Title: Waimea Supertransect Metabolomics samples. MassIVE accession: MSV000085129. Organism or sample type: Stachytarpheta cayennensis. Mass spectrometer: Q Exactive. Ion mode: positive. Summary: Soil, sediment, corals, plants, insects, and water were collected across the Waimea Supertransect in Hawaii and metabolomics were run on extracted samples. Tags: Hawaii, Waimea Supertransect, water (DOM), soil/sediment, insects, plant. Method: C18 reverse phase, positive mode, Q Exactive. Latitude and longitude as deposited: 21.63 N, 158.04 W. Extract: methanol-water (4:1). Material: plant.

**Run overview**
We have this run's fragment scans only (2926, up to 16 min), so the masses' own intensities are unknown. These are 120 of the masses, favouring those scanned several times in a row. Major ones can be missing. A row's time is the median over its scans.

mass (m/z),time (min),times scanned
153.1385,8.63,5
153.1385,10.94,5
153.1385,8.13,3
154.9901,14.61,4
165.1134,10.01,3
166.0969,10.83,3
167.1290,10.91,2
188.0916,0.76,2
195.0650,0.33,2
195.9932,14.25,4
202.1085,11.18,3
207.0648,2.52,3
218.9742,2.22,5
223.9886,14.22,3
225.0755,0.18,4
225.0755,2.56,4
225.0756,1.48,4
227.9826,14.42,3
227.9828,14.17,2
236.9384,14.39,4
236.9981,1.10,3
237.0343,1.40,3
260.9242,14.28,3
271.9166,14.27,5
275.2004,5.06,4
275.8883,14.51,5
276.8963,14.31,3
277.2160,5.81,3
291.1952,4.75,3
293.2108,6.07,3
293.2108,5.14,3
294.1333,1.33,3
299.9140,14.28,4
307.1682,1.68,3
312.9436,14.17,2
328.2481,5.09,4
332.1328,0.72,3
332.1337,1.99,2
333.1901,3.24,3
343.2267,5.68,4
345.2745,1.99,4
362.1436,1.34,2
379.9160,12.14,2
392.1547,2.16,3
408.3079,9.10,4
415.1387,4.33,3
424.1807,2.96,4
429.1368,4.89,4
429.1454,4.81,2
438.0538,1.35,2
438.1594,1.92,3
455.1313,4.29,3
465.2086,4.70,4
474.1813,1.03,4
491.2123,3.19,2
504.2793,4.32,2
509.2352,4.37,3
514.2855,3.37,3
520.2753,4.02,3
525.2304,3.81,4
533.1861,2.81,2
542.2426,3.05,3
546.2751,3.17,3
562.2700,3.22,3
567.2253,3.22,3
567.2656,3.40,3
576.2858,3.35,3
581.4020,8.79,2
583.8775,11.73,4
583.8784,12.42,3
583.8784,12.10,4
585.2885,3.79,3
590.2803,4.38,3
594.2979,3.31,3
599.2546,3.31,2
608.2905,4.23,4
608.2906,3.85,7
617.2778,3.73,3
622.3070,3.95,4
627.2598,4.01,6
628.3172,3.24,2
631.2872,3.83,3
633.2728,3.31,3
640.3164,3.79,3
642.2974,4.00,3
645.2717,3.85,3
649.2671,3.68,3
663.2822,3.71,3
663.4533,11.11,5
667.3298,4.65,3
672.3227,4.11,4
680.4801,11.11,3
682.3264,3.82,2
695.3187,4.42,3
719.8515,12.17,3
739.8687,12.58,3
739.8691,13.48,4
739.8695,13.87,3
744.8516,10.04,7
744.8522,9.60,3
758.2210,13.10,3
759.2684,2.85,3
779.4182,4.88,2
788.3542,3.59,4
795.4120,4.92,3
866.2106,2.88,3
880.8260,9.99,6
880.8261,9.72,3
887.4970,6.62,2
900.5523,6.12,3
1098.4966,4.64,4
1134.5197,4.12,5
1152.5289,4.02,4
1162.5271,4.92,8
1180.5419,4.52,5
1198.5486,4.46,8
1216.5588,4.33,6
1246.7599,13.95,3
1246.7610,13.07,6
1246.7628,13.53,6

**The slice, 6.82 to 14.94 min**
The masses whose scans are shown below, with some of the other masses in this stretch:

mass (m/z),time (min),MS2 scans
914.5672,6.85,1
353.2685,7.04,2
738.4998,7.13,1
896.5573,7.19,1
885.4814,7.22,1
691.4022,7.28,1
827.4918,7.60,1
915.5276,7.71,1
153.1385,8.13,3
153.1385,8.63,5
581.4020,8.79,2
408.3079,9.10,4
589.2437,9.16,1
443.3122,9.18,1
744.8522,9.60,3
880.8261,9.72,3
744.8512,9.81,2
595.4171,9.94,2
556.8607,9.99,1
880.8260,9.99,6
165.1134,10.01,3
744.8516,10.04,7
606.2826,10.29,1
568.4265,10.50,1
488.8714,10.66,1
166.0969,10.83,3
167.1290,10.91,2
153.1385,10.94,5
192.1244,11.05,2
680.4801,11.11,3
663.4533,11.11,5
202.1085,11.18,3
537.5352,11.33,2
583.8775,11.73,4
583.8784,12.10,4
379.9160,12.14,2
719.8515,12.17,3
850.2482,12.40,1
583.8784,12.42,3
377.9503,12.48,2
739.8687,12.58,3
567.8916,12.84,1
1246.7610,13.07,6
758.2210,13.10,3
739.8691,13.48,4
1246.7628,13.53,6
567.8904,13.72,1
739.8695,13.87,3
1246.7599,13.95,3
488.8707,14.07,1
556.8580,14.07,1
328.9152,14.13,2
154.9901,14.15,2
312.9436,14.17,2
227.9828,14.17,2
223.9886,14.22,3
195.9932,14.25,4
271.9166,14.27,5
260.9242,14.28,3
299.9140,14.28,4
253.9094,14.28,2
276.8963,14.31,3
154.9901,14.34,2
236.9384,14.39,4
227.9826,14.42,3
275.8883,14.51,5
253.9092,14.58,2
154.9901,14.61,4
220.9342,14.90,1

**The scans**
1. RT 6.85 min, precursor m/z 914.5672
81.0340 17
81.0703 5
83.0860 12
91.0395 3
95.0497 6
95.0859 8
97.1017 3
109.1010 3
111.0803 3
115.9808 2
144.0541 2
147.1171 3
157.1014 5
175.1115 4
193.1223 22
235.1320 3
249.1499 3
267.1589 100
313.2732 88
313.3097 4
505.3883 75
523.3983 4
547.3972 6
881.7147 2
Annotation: Fragments with one fitting formula: 95.0859 C7H11+, 95.0497 C6H7O+, 83.0860 C6H11+, 81.0703 C6H9+, 81.0340 C5H5O+. No formula scored well. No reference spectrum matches.

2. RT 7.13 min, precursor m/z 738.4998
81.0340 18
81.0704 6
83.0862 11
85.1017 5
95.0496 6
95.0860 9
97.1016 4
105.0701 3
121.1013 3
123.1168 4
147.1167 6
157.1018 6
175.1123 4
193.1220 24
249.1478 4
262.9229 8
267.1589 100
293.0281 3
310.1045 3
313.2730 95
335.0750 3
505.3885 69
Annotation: Fragments with one fitting formula: 157.1018 C12H13+, 147.1167 C11H15+, 95.0860 C7H11+, 95.0496 C6H7O+, 85.1017 C6H13+, 83.0862 C6H11+, 81.0704 C6H9+, 81.0340 C5H5O+. No formula scored well. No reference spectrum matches.

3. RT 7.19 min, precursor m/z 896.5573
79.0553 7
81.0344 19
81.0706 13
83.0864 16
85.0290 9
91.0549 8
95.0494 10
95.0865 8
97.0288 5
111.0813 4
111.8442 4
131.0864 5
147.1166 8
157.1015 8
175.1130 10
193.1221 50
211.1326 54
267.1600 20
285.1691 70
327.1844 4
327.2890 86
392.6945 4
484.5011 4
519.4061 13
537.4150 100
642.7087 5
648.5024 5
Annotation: Ion formula probably C44H82NO17+.
Peak assignments: 79.0553 C6H7+; 81.0344 C5H5O+; 81.0706 C6H9+; 83.0864 C6H11+; 85.0290 C4H5O2+; 91.0549 C7H7+; 95.0494 C6H7O+; 95.0865 C7H11+; 97.0288 C5H5O2+; 111.0813 C7H11O+; 131.0864 C10H11+; 147.1166 C11H15+; 157.1015 C12H13+; 175.1130 C12H15O+; 193.1221 C12H17O2+; 211.1326 C12H19O3+; 267.1600 C15H23O4+; 327.2890 C20H39O3+; 519.4061 C32H55O5+; 537.4150 C32H57O6+

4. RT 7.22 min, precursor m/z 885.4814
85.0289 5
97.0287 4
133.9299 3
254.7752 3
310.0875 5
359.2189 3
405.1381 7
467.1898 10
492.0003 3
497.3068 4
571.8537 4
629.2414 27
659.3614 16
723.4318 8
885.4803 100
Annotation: Likely formula C43H74O17 ([M+Na]+, ion C43H74NaO17+). This ion alone may not settle the call. Confidence 0.72.
Peak assignments: 85.0289 C4H5O2+; 97.0287 C5H5O2+; 359.2189 C20H32NaO4+; 405.1381 C15H26NaO11+; 467.1898 C21H32NaO10+; 629.2414 C27H42NaO15+; 659.3614 C31H56NaO13+; 885.4803 C43H74NaO17+ precursor

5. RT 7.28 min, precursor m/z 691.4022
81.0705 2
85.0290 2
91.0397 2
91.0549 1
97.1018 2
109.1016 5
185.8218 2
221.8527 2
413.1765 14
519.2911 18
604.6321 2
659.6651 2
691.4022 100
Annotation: Ion formula probably C36H60NaO11+. This scan alone may not settle the call.

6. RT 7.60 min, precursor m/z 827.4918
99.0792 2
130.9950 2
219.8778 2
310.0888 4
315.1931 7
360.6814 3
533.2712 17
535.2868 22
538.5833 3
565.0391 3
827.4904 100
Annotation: Ion formula probably C45H72NaO12+. Confidence 0.70.
Peak assignments: 130.9950 C2H4NaO5+; 315.1931 C18H28NaO3+; 533.2712 C27H42NaO9+; 535.2868 C27H44NaO9+; 827.4904 C45H72NaO12+ precursor
Structure candidates for C45H72O12 [M+Na]+, most likely first: CCC=CCC1C(=O)C=CC1CCCCCCCC(=O)OCC(COC1OC(CO)C(O)C(O)C1O)OC(=O)CCCCCCCC1C=CC(=O)C1CCCCC (in silico): 0.13; something else: 0.87

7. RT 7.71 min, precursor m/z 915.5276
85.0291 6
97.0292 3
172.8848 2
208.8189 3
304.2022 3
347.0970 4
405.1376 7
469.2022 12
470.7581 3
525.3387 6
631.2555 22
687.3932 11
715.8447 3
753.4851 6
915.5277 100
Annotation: Likely formula C45H80O17 ([M+Na]+, ion C45H80NaO17+). This ion alone may not settle the call. Confidence 0.75.
Peak assignments: 85.0291 C4H5O2+; 97.0292 C5H5O2+; 347.0970 C14H19O10+; 405.1376 C15H26NaO11+; 469.2022 C30H29O5+; 687.3932 C33H60NaO13+; 915.5277 C45H80NaO17+ precursor

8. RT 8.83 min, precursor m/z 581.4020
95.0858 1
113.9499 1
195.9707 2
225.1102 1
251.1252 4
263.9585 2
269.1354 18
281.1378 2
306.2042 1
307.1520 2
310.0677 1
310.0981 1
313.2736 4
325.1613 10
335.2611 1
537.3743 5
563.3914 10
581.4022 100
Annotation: Ion formula C31H58NaO8+; adduct and structure open.

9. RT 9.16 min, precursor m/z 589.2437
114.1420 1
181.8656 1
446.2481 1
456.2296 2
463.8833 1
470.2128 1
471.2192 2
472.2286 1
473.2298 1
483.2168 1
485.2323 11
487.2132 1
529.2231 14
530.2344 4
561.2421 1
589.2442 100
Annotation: Ion formula probably C35H33N4O5+.

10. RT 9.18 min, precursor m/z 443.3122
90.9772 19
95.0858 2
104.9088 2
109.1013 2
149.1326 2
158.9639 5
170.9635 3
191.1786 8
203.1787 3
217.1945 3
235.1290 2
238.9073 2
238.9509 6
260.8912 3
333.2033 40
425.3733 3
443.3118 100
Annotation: Ion formula probably C26H44NaO4+. Confidence 0.70.
Peak assignments: 95.0858 C7H11+; 109.1013 C8H13+; 149.1326 C11H17+; 217.1945 C16H25+; 333.2033 C18H30NaO4+; 443.3118 C26H44NaO4+ precursor

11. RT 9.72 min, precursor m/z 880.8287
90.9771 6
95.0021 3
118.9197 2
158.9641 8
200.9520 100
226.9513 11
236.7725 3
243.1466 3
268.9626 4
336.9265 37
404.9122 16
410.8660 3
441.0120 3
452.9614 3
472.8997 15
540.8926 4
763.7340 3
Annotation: Likely salt cluster ion: C11H13N2O26Na11K+. Confidence 0.63.

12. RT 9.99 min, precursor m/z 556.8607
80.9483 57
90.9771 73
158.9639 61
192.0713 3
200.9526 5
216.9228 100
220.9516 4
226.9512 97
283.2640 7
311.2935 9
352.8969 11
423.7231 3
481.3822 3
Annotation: Likely inorganic or metal-containing ion. Confidence 0.80.

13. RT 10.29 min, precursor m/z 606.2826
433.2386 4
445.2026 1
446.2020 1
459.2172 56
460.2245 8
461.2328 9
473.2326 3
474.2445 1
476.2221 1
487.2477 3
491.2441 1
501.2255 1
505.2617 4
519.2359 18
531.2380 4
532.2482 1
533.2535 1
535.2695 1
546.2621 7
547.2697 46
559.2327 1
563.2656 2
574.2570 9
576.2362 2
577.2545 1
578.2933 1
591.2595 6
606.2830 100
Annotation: Neutral losses: CH4O to 574.2570, C2H4O2 to 546.2621, C6H10O4 to 460.2245. No formula scored well. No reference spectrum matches.

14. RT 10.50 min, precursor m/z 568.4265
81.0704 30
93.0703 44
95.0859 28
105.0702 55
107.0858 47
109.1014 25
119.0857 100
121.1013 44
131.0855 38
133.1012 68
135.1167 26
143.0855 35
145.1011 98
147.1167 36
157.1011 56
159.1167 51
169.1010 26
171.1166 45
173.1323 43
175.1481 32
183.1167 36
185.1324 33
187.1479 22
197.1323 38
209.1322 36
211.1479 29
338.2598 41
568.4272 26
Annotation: Fragments with one fitting formula: 173.1323 C13H17+, 171.1166 C13H15+, 169.1010 C13H13+, 159.1167 C12H15+, 157.1011 C12H13+, 147.1167 C11H15+, 145.1011 C11H13+, 143.0855 C11H11+, 135.1167 C10H15+, 133.1012 C10H13+, 131.0855 C10H11+, 121.1013 C9H13+, 119.0857 C9H11+, 109.1014 C8H13+, 107.0858 C8H11+, 105.0702 C8H9+, 95.0859 C7H11+, 93.0703 C7H9+, 81.0704 C6H9+. Candidate ion formulas, none certain: C38H54N3O+ 0.10. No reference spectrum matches.

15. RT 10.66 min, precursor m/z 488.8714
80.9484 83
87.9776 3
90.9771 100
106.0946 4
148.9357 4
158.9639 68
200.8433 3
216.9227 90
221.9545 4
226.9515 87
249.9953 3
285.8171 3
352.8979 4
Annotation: Likely inorganic or metal-containing ion. Confidence 0.80.

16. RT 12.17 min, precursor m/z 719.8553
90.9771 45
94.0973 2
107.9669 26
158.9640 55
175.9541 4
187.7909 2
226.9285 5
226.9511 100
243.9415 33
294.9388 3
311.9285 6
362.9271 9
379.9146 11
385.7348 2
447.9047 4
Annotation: Likely salt cluster ion: C9H9NO21Na11+. Confidence 0.83.

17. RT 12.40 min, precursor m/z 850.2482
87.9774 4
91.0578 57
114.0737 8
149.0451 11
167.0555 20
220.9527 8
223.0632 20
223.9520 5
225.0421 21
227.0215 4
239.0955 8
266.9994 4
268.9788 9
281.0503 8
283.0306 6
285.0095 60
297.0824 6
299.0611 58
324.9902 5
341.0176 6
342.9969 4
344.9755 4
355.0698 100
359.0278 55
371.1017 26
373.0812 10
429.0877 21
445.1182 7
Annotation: Likely siloxane background ion. Confidence 0.95.

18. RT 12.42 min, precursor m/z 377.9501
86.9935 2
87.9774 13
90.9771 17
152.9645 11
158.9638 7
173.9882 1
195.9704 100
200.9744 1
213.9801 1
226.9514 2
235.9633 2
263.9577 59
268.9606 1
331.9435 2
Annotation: Likely inorganic or metal-containing ion. Confidence 0.80.

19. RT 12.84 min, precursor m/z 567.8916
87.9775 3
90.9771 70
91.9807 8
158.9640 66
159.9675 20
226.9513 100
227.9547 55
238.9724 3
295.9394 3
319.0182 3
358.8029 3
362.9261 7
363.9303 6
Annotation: Likely inorganic or metal-containing ion. Confidence 0.80.

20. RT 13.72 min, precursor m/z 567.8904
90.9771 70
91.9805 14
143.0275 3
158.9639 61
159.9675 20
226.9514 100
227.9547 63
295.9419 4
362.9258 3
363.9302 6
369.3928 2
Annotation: Likely inorganic or metal-containing ion. Confidence 0.80.

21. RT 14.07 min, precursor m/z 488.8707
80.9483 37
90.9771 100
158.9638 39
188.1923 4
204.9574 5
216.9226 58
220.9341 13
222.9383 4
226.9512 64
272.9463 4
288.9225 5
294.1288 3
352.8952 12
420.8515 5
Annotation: Likely inorganic or metal-containing ion. Confidence 0.80.

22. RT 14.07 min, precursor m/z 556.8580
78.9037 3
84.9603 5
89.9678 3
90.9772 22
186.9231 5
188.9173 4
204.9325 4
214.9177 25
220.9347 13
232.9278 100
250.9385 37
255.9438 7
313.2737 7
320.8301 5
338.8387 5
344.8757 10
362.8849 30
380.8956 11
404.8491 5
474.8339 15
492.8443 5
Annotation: Likely inorganic or metal-containing ion. Confidence 0.65.

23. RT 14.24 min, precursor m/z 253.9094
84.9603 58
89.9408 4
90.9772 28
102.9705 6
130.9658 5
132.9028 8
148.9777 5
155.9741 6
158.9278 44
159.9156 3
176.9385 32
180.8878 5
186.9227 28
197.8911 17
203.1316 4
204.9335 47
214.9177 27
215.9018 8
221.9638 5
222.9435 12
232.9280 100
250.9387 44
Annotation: Likely inorganic or metal-containing ion. Confidence 0.80.

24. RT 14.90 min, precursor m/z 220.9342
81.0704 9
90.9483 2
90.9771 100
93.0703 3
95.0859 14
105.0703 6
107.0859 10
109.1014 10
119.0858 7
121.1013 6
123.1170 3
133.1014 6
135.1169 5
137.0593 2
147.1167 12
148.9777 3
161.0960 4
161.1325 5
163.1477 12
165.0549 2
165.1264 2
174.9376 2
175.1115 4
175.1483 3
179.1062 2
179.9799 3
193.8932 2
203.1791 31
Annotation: No formula scored well. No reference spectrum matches.

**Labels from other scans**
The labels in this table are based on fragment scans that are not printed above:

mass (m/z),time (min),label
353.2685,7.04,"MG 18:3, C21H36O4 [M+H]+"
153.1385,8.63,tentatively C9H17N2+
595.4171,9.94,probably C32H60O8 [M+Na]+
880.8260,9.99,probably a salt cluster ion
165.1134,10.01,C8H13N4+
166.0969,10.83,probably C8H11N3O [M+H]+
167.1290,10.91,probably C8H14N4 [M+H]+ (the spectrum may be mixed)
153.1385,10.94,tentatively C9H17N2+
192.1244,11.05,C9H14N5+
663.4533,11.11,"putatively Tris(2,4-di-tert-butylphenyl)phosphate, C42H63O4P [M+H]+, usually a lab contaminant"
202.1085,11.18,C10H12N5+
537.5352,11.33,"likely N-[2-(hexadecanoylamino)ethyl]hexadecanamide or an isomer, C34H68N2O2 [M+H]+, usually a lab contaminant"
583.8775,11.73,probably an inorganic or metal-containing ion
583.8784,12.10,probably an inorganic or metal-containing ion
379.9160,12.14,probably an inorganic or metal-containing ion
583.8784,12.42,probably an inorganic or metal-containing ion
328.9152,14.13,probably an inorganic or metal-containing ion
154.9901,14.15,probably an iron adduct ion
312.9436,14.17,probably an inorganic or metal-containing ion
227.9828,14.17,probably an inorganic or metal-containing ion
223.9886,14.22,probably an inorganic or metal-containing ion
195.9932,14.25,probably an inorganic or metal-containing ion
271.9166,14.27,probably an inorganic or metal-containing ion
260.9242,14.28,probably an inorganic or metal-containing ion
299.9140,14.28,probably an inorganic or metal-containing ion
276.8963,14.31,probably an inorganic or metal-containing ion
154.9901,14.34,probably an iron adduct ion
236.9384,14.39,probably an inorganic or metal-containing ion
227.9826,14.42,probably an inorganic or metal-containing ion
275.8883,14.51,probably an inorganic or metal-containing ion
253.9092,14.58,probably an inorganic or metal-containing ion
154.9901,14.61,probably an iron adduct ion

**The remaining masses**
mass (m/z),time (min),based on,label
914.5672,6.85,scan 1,unknown
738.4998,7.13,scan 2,unknown
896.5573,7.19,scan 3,tentatively C44H82NO17+
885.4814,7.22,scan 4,probably C43H74O17 [M+Na]+
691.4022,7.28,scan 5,tentatively C36H60NaO11+
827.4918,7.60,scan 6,tentatively C45H72NaO12+
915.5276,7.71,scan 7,probably C45H80O17 [M+Na]+
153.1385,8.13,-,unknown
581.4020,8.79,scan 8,probably C31H58NaO8+
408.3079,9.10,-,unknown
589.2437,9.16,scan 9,tentatively C35H33N4O5+
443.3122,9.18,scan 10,tentatively C26H44NaO4+
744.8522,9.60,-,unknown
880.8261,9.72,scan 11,probably a salt cluster ion
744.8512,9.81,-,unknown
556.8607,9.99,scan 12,probably an inorganic or metal-containing ion
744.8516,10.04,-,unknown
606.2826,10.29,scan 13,unknown
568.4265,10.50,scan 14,unknown
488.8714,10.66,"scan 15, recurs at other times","probably an inorganic or metal-containing ion (perhaps background, or a peak's tail)"
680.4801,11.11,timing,"probably [M+NH4]+ of the molecule that gives 663.4533 (putatively Tris(2,4-di-tert-butylphenyl)phosphate), usually a lab contaminant"
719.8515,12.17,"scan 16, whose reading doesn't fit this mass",unknown
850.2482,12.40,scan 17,probably a siloxane background ion
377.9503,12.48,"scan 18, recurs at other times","probably an inorganic or metal-containing ion (perhaps background, or a peak's tail)"
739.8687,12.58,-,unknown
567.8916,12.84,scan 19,probably an inorganic or metal-containing ion
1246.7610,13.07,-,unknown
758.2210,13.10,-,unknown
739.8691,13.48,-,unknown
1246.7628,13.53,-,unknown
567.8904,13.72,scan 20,probably an inorganic or metal-containing ion
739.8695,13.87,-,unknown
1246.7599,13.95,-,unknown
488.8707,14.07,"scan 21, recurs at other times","probably an inorganic or metal-containing ion (perhaps background, or a peak's tail)"
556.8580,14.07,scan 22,probably an inorganic or metal-containing ion
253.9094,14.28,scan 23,probably an inorganic or metal-containing ion
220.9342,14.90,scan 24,unknown

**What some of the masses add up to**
- At 11.11 min, 2 masses probably come from one molecule, putatively Tris(2,4-di-tert-butylphenyl)phosphate (C42H63O4P), usually a lab contaminant: 663.4533 [M+H]+ and 680.4801 [M+NH4]+.